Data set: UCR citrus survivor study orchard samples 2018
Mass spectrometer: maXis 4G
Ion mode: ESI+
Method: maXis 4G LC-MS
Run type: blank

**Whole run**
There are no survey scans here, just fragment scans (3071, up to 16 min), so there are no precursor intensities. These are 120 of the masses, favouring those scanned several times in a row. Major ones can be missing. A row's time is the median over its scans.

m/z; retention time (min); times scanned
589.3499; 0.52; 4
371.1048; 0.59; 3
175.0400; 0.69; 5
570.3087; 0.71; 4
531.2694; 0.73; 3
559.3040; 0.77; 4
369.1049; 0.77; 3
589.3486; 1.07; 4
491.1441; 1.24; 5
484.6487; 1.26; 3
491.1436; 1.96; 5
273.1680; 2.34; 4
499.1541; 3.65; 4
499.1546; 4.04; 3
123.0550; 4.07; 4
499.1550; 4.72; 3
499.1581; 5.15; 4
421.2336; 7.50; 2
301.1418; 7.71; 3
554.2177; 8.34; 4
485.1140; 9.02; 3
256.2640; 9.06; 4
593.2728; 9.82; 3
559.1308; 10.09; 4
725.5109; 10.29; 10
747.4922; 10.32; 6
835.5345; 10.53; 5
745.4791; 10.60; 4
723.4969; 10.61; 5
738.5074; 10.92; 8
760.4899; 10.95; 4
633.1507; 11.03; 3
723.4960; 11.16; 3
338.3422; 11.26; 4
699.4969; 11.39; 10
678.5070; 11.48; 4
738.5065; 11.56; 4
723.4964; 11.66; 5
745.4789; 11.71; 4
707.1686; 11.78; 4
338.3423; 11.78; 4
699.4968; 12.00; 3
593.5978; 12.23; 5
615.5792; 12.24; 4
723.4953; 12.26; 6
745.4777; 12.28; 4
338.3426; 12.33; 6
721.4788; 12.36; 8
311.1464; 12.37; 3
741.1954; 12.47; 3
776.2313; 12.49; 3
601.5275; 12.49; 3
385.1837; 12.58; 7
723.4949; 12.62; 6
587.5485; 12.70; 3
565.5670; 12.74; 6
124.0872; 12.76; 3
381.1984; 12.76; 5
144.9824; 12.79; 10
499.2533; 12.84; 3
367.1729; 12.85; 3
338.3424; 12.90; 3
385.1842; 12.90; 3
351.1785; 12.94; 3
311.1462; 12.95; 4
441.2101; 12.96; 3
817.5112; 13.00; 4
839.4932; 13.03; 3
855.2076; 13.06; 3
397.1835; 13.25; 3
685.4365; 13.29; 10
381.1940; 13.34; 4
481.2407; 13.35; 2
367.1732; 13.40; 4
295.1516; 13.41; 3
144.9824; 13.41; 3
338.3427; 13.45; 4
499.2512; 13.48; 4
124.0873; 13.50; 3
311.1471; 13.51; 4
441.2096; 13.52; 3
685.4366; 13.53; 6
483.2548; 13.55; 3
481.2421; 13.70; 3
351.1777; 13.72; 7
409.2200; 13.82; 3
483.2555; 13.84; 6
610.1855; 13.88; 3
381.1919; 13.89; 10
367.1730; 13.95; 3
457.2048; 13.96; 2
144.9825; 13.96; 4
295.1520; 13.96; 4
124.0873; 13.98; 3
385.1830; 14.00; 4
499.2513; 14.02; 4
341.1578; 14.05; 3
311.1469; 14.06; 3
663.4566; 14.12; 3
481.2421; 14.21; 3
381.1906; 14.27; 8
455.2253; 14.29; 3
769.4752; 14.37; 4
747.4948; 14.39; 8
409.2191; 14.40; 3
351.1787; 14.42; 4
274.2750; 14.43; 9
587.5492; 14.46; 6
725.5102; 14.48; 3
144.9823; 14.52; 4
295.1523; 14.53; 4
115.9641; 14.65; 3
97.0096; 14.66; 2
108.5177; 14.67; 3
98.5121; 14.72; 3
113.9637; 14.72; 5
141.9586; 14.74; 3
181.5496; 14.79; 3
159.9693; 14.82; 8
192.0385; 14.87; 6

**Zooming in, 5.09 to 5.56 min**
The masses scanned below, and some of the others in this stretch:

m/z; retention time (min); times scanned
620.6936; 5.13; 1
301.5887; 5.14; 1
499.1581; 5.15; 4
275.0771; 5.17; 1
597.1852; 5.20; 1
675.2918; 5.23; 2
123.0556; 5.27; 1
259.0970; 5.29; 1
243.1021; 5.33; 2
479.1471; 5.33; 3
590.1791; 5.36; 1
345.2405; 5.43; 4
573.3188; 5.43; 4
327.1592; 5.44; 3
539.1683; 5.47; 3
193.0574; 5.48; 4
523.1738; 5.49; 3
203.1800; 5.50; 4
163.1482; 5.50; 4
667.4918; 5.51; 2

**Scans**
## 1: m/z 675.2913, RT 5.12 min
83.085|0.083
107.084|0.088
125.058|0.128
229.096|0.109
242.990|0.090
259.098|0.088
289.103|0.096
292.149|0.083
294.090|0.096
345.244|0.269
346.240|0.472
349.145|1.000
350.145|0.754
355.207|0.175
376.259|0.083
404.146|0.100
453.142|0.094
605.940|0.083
Tentative composition C40H44NaO8+. This ion alone may not settle the call.
Peaks:
355.207 C26H27O+
349.145 C22H21O4+
345.244 C22H33O3+
289.103 C23H13+
83.085 C6H11+

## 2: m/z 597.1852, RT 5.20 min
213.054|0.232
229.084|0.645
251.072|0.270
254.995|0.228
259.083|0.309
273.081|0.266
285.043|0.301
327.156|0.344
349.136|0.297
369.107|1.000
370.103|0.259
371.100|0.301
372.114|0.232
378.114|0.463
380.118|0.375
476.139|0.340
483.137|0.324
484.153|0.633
Mass differences fit C12H20O10 to 273.081.

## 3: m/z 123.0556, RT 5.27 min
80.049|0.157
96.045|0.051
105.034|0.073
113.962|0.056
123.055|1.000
Likely formula C6H6N2O ([M+H]+, ion C6H7N2O+).
Peaks:
123.055 C6H7N2O+ (precursor)
96.045 C5H6NO+ loss of HCN
80.049 C5H6N+ loss of HNCO

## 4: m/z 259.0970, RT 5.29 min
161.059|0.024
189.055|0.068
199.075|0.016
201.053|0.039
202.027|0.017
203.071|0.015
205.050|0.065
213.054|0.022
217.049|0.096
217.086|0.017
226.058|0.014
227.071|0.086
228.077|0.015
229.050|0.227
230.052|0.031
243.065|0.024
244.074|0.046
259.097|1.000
The ion is C15H15O4+. Likely class: Coumarins and derivatives.
Peaks:
259.097 C15H15O4+ (precursor)
244.074 C14H12O4+•
243.065 C14H11O4+ loss of CH4
229.050 C13H9O4+ loss of C2H6
227.071 C14H11O3+ loss of CH4O
217.086 C13H13O3+ loss of C2H2O
217.049 C12H9O4+ loss of C3H6
213.054 C13H9O3+ loss of C2H6O
205.050 C11H9O4+ loss of C4H6
203.071 C12H11O3+ loss of C3H4O
199.075 C13H11O2+ loss of C2H4O2
189.055 C11H9O3+ loss of C4H6O

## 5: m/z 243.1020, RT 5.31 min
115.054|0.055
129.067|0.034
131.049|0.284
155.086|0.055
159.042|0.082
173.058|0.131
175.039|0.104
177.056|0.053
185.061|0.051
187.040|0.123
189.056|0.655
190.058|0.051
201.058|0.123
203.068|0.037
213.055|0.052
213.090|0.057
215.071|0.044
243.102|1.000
The ion is C15H15O3+. Likely class: Coumarins and derivatives.
Peaks:
243.102 C15H15O3+ (precursor)
215.071 C13H11O3+ loss of C2H4
213.055 C13H9O3+ loss of C2H6
189.056 C11H9O3+ loss of C4H6
177.056 C10H9O3+ loss of C5H6
175.039 C10H7O3+ loss of C5H8
155.086 C12H11+ loss of C3H4O3
131.049 C9H7O+
115.054 C9H7+

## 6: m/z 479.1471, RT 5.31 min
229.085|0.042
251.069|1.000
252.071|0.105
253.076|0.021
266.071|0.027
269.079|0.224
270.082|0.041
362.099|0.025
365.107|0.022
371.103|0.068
The ion is C28H24NaO6+. Likely class: Coumarins and derivatives.
Peaks:
371.103 C25H16NaO2+
269.079 C14H14NaO4+
251.069 C14H12NaO3+
229.085 C12H14NaO3+

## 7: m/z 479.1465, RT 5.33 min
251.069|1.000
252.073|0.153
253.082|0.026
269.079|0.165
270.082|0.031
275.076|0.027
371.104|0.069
The ion is C28H24NaO6+. Likely class: Coumarins and derivatives.
Peaks:
371.104 C25H16NaO2+
269.079 C14H14NaO4+
251.069 C14H12NaO3+

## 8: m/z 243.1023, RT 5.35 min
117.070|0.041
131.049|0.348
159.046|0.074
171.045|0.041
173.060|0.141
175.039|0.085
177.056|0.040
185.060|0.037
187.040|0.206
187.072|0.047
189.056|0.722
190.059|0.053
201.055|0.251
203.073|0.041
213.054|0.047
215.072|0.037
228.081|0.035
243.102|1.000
The ion is C15H15O3+. Likely class: Coumarins and derivatives.
Peaks:
243.102 C15H15O3+ (precursor)
213.054 C13H9O3+ loss of C2H6
201.055 C12H9O3+ loss of C3H6
189.056 C11H9O3+ loss of C4H6
187.040 C11H7O3+ loss of C4H8
185.060 C12H9O2+ loss of C3H6O
175.039 C10H7O3+ loss of C5H8
173.060 C11H9O2+ loss of C4H6O
171.045 C11H7O2+ loss of C4H8O
131.049 C9H7O+
117.070 C9H9+

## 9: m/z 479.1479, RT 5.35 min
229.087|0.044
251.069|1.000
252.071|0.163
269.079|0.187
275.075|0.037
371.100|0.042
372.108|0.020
The ion is C28H24NaO6+. Likely class: Coumarins and derivatives.
Peaks:
269.079 C14H14NaO4+
251.069 C14H12NaO3+
229.087 C14H13O3+

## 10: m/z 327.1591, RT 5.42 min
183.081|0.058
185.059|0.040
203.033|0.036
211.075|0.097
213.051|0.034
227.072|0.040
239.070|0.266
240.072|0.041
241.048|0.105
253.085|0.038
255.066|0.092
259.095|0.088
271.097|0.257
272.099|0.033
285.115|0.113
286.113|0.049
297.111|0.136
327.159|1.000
Likely formula C20H22O4 ([M+H]+, ion C20H23O4+).
Candidates for C20H22O4 [M+H]+, with the chance of each:
Dentatin, C=CC(C)(C)c1c2c(c(OC)c3ccc(=O)oc13)C=CC(C)(C)O2 29%
C=CC(C)(C)c1c(OC)c2c(c3ccc(=O)oc13)OC(C)(C)C=C2 17%
none of these 54%
Peaks:
327.159 C20H23O4+ (precursor)
297.111 C18H17O4+ loss of C2H6
271.097 C16H15O4+ loss of C4H8
259.095 C15H15O4+ loss of C5H8
255.066 C15H11O4+ loss of C5H12
253.085 C16H13O3+ loss of C4H10O
239.070 C15H11O3+ loss of C5H12O
211.075 C14H11O2+
185.059 C12H9O2+
183.081 C13H11O+

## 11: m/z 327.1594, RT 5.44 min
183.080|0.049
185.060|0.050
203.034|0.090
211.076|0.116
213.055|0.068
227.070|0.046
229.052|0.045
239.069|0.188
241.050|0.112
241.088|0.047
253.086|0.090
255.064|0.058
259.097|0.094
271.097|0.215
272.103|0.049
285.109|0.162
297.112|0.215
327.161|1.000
Likely formula C20H22O4 ([M+H]+, ion C20H23O4+).
Candidates for C20H22O4 [M+H]+, with the chance of each:
Dentatin, C=CC(C)(C)c1c2c(c(OC)c3ccc(=O)oc13)C=CC(C)(C)O2 29%
C=CC(C)(C)c1c(OC)c2c(c3ccc(=O)oc13)OC(C)(C)C=C2 17%
none of these 54%
Peaks:
327.161 C20H23O4+ (precursor)
297.112 C18H17O4+ loss of C2H6
271.097 C16H15O4+ loss of C4H8
259.097 C15H15O4+ loss of C5H8
253.086 C16H13O3+ loss of C4H10O
241.050 C14H9O4+ loss of C6H14
239.069 C15H11O3+ loss of C5H12O
227.070 C14H11O3+
213.055 C13H9O3+
211.076 C14H11O2+
203.034 C11H7O4+
185.060 C12H9O2+
183.080 C13H11O+

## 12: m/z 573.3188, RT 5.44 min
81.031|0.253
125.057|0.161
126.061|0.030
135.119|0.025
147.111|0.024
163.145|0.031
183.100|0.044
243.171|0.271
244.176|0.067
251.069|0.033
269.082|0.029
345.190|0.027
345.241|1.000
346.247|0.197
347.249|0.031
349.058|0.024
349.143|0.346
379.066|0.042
Tentative composition C34H46NaO6+.
Peaks:
345.241 C20H34NaO3+
243.171 C15H24NaO+
183.100 C8H16NaO3+
125.057 C5H10NaO2+
81.031 C3H6NaO+

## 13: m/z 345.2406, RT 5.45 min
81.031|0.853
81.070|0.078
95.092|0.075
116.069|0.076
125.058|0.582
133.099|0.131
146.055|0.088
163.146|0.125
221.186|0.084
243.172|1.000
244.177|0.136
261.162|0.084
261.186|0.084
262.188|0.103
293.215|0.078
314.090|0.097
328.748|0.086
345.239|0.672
Likely formula C20H34O3 ([M+Na]+, ion C20H34NaO3+).
Candidates for C20H34O3 [M+Na]+, with the chance of each:
CC(C)CC(=O)OC1CC2(C)OC(C)(C)C1CC1C(C)CCC12 11%
CC1=CCC2(C)CCC(O)(C(C)C)C2C(OC(=O)CC(C)C)C1 5%
CCC(C)C(=O)OC(C)(C)C12CC3CC(C1)C(C(C)(C)O)(C3)C2 4%
none of these 80%
Peaks:
345.239 C20H34NaO3+ (precursor)
261.186 C17H25O2+
243.172 C15H24NaO+
125.058 C5H10NaO2+
81.070 C6H9+
81.031 C3H6NaO+

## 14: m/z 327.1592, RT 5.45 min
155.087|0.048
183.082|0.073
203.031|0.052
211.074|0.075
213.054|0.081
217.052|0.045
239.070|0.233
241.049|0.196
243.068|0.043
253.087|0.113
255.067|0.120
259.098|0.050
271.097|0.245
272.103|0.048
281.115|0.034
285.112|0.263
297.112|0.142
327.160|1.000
Likely formula C20H22O4 ([M+H]+, ion C20H23O4+).
Candidates for C20H22O4 [M+H]+, with the chance of each:
Dentatin, C=CC(C)(C)c1c2c(c(OC)c3ccc(=O)oc13)C=CC(C)(C)O2 29%
C=CC(C)(C)c1c(OC)c2c(c3ccc(=O)oc13)OC(C)(C)C=C2 17%
none of these 54%
Peaks:
327.160 C20H23O4+ (precursor)
297.112 C18H17O4+ loss of C2H6
285.112 C17H17O4+ loss of C3H6
271.097 C16H15O4+ loss of C4H8
259.098 C15H15O4+ loss of C5H8
253.087 C16H13O3+ loss of C4H10O
241.049 C14H9O4+ loss of C6H14
239.070 C15H11O3+ loss of C5H12O
213.054 C13H9O3+

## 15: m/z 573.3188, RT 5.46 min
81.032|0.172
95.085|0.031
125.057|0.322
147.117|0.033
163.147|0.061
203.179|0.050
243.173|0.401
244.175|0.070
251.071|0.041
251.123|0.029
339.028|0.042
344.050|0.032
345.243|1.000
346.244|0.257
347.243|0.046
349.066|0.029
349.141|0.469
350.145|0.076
Tentative composition C34H46NaO6+.
Peaks:
349.141 C20H22NaO4+
347.243 C18H35O6+
345.243 C22H33O3+
251.071 C16H11O3+
243.173 C15H24NaO+
203.179 C15H23+
125.057 C5H10NaO2+
81.032 C3H6NaO+

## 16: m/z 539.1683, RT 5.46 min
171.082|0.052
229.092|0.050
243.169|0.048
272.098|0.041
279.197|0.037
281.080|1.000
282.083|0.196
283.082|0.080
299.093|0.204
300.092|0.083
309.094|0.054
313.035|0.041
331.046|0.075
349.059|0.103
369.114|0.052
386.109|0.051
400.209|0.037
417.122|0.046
The ion is C30H28NaO8+.
Peaks:
369.114 C24H17O4+
331.046 C16H11O8+
313.035 C16H9O7+
309.094 C13H18NaO7+
299.093 C17H15O5+
281.080 C15H14NaO4+
229.092 C7H17O8+

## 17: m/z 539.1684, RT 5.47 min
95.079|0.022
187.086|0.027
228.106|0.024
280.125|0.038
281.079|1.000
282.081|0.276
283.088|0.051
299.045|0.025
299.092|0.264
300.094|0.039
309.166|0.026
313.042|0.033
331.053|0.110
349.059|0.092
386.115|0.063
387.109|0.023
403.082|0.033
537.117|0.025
The ion is C30H28NaO8+.
Peaks:
299.092 C17H15O5+
281.079 C15H14NaO4+

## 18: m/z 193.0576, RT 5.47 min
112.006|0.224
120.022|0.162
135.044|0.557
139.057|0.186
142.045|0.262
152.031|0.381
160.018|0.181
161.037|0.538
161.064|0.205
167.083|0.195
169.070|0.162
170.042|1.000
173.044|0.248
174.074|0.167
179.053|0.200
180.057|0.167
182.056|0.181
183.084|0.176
No annotation.

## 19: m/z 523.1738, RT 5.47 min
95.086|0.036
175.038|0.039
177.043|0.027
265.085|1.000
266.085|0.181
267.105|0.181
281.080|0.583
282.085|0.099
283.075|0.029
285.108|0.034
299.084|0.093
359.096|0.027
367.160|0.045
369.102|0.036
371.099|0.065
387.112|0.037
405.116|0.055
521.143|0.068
Likely formula C30H28O7 ([M+Na]+, ion C30H28NaO7+). This scan alone may not settle the call.
Peaks:
265.085 C17H13O3+

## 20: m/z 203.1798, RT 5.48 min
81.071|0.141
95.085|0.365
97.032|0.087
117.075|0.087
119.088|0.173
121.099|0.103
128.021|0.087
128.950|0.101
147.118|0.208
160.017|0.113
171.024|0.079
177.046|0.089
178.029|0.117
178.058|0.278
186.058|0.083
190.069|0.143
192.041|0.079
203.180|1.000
Tentative composition C15H23+.

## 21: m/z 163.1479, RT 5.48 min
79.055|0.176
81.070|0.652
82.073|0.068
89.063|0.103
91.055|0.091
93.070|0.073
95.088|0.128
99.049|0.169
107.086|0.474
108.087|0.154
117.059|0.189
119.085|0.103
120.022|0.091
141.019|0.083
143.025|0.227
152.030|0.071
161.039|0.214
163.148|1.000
The ion is C12H19+.
Peaks:
163.148 C12H19+ (precursor)
119.085 C9H11+ loss of C3H8
107.086 C8H11+ loss of C4H8
93.070 C7H9+ loss of C5H10
91.055 C7H7+ loss of C5H12
81.070 C6H9+ loss of C6H10
79.055 C6H7+ loss of C6H12

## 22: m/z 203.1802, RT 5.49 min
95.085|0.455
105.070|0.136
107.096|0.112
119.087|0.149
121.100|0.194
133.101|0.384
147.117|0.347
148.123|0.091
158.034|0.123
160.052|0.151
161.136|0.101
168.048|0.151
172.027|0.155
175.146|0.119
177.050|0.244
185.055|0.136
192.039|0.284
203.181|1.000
Ranked ion formulas (unconfirmed): C15H23+ 0.18. Mass differences fit C4H8 to 147.117. Small ions: 147.117 C11H15+, 133.101 C10H13+, 105.070 C8H9+, 95.085 C7H11+.

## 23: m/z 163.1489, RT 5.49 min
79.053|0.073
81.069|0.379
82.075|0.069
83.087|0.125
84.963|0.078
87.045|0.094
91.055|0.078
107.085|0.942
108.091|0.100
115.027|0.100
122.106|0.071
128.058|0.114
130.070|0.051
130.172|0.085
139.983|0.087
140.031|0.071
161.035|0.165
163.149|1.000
The ion is C12H19+. This scan alone may not settle the call.
Peaks:
163.149 C12H19+ (precursor)
107.085 C8H11+ loss of C4H8
91.055 C7H7+ loss of C5H12
83.087 C6H11+ loss of C6H8

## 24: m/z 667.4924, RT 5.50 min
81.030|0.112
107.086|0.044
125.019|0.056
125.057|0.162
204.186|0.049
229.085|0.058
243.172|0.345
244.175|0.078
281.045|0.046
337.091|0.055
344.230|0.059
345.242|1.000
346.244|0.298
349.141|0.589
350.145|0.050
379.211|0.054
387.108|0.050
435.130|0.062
Tentative composition C40H68NaO6+.
Peaks:
345.242 C22H33O3+
243.172 C15H24NaO+
229.085 C14H13O3+
125.057 C5H10NaO2+
107.086 C8H11+

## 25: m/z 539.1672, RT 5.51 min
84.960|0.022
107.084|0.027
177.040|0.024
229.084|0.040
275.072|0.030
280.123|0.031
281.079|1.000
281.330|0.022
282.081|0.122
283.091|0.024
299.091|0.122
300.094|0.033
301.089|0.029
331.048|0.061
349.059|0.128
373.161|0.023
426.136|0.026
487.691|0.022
The ion is C30H28NaO8+.
Peaks:
281.079 C15H14NaO4+
229.084 C12H14NaO3+

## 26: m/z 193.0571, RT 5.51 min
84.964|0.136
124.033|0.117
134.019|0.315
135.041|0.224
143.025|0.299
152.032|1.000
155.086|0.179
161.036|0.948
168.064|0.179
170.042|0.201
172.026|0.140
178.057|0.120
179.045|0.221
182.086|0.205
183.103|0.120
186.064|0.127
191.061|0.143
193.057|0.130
Reads as calcium adduct ion (CaC6H17O2S+).

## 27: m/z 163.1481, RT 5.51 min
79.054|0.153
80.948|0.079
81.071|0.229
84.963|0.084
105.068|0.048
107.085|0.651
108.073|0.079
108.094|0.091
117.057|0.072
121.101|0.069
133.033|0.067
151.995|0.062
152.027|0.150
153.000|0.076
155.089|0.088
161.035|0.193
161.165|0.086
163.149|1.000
Tentative composition C12H19+.
Peaks:
163.149 C12H19+ (precursor)
121.101 C9H13+ loss of C3H6
107.085 C8H11+ loss of C4H8
81.071 C6H9+ loss of C6H10
79.054 C6H7+ loss of C6H12

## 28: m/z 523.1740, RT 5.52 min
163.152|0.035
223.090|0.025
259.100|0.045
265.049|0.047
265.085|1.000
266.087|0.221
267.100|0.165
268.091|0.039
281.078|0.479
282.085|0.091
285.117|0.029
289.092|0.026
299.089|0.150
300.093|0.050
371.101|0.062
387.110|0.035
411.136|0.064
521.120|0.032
Tentative composition C30H28NaO7+. This scan alone may not settle the call.
Peaks:
299.089 C15H16NaO5+
281.078 C15H14NaO4+
267.100 C15H16NaO3+
265.049 C16H9O4+

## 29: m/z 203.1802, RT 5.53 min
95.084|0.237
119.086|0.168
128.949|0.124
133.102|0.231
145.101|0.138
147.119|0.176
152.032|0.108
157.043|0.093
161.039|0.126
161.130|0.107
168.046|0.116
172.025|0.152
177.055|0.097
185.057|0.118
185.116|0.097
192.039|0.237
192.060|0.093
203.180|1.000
The ion is C15H23+. This scan alone may not settle the call.

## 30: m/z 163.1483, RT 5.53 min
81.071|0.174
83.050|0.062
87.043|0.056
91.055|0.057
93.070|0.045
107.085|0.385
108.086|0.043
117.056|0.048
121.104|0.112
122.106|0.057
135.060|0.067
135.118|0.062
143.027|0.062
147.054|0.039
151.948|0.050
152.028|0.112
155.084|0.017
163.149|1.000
The ion is C12H19+.
Peaks:
163.149 C12H19+ (precursor)
135.118 C10H15+ loss of C2H4
107.085 C8H11+ loss of C4H8
93.070 C7H9+ loss of C5H10
91.055 C7H7+ loss of C5H12
81.071 C6H9+ loss of C6H10

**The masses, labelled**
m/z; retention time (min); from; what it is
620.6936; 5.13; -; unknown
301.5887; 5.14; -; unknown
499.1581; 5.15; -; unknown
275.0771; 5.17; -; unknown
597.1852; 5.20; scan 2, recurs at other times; unknown (perhaps background, or a peak's tail)
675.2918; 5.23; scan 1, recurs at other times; tentatively C40H44NaO8+ (perhaps background, or a peak's tail)
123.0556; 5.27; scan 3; probably C6H6N2O [M+H]+
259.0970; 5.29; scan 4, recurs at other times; C15H15O4+ (perhaps background, or a peak's tail)
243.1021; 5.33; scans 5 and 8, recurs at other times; C15H15O3+ (perhaps background, or a peak's tail)
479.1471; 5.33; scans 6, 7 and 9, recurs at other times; C28H24NaO6+ (perhaps background, or a peak's tail)
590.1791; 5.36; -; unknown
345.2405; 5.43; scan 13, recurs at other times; probably C20H34O3 [M+Na]+ (perhaps background, or a peak's tail)
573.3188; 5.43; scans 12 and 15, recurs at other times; tentatively C34H46NaO6+ (perhaps background, or a peak's tail)
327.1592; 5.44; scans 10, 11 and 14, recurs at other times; probably C20H22O4 [M+H]+ (perhaps background, or a peak's tail)
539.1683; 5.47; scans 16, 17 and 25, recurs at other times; C30H28NaO8+ (perhaps background, or a peak's tail)
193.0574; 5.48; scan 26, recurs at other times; probably a calcium adduct ion (perhaps background, or a peak's tail)
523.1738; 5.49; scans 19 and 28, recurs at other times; probably C30H28O7 [M+Na]+ (perhaps background, or a peak's tail)
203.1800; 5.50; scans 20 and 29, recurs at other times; tentatively C15H23+ (perhaps background, or a peak's tail)
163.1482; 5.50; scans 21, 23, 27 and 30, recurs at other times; C12H19+ (perhaps background, or a peak's tail)
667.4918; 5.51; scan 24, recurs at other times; tentatively C40H68NaO6+ (perhaps background, or a peak's tail)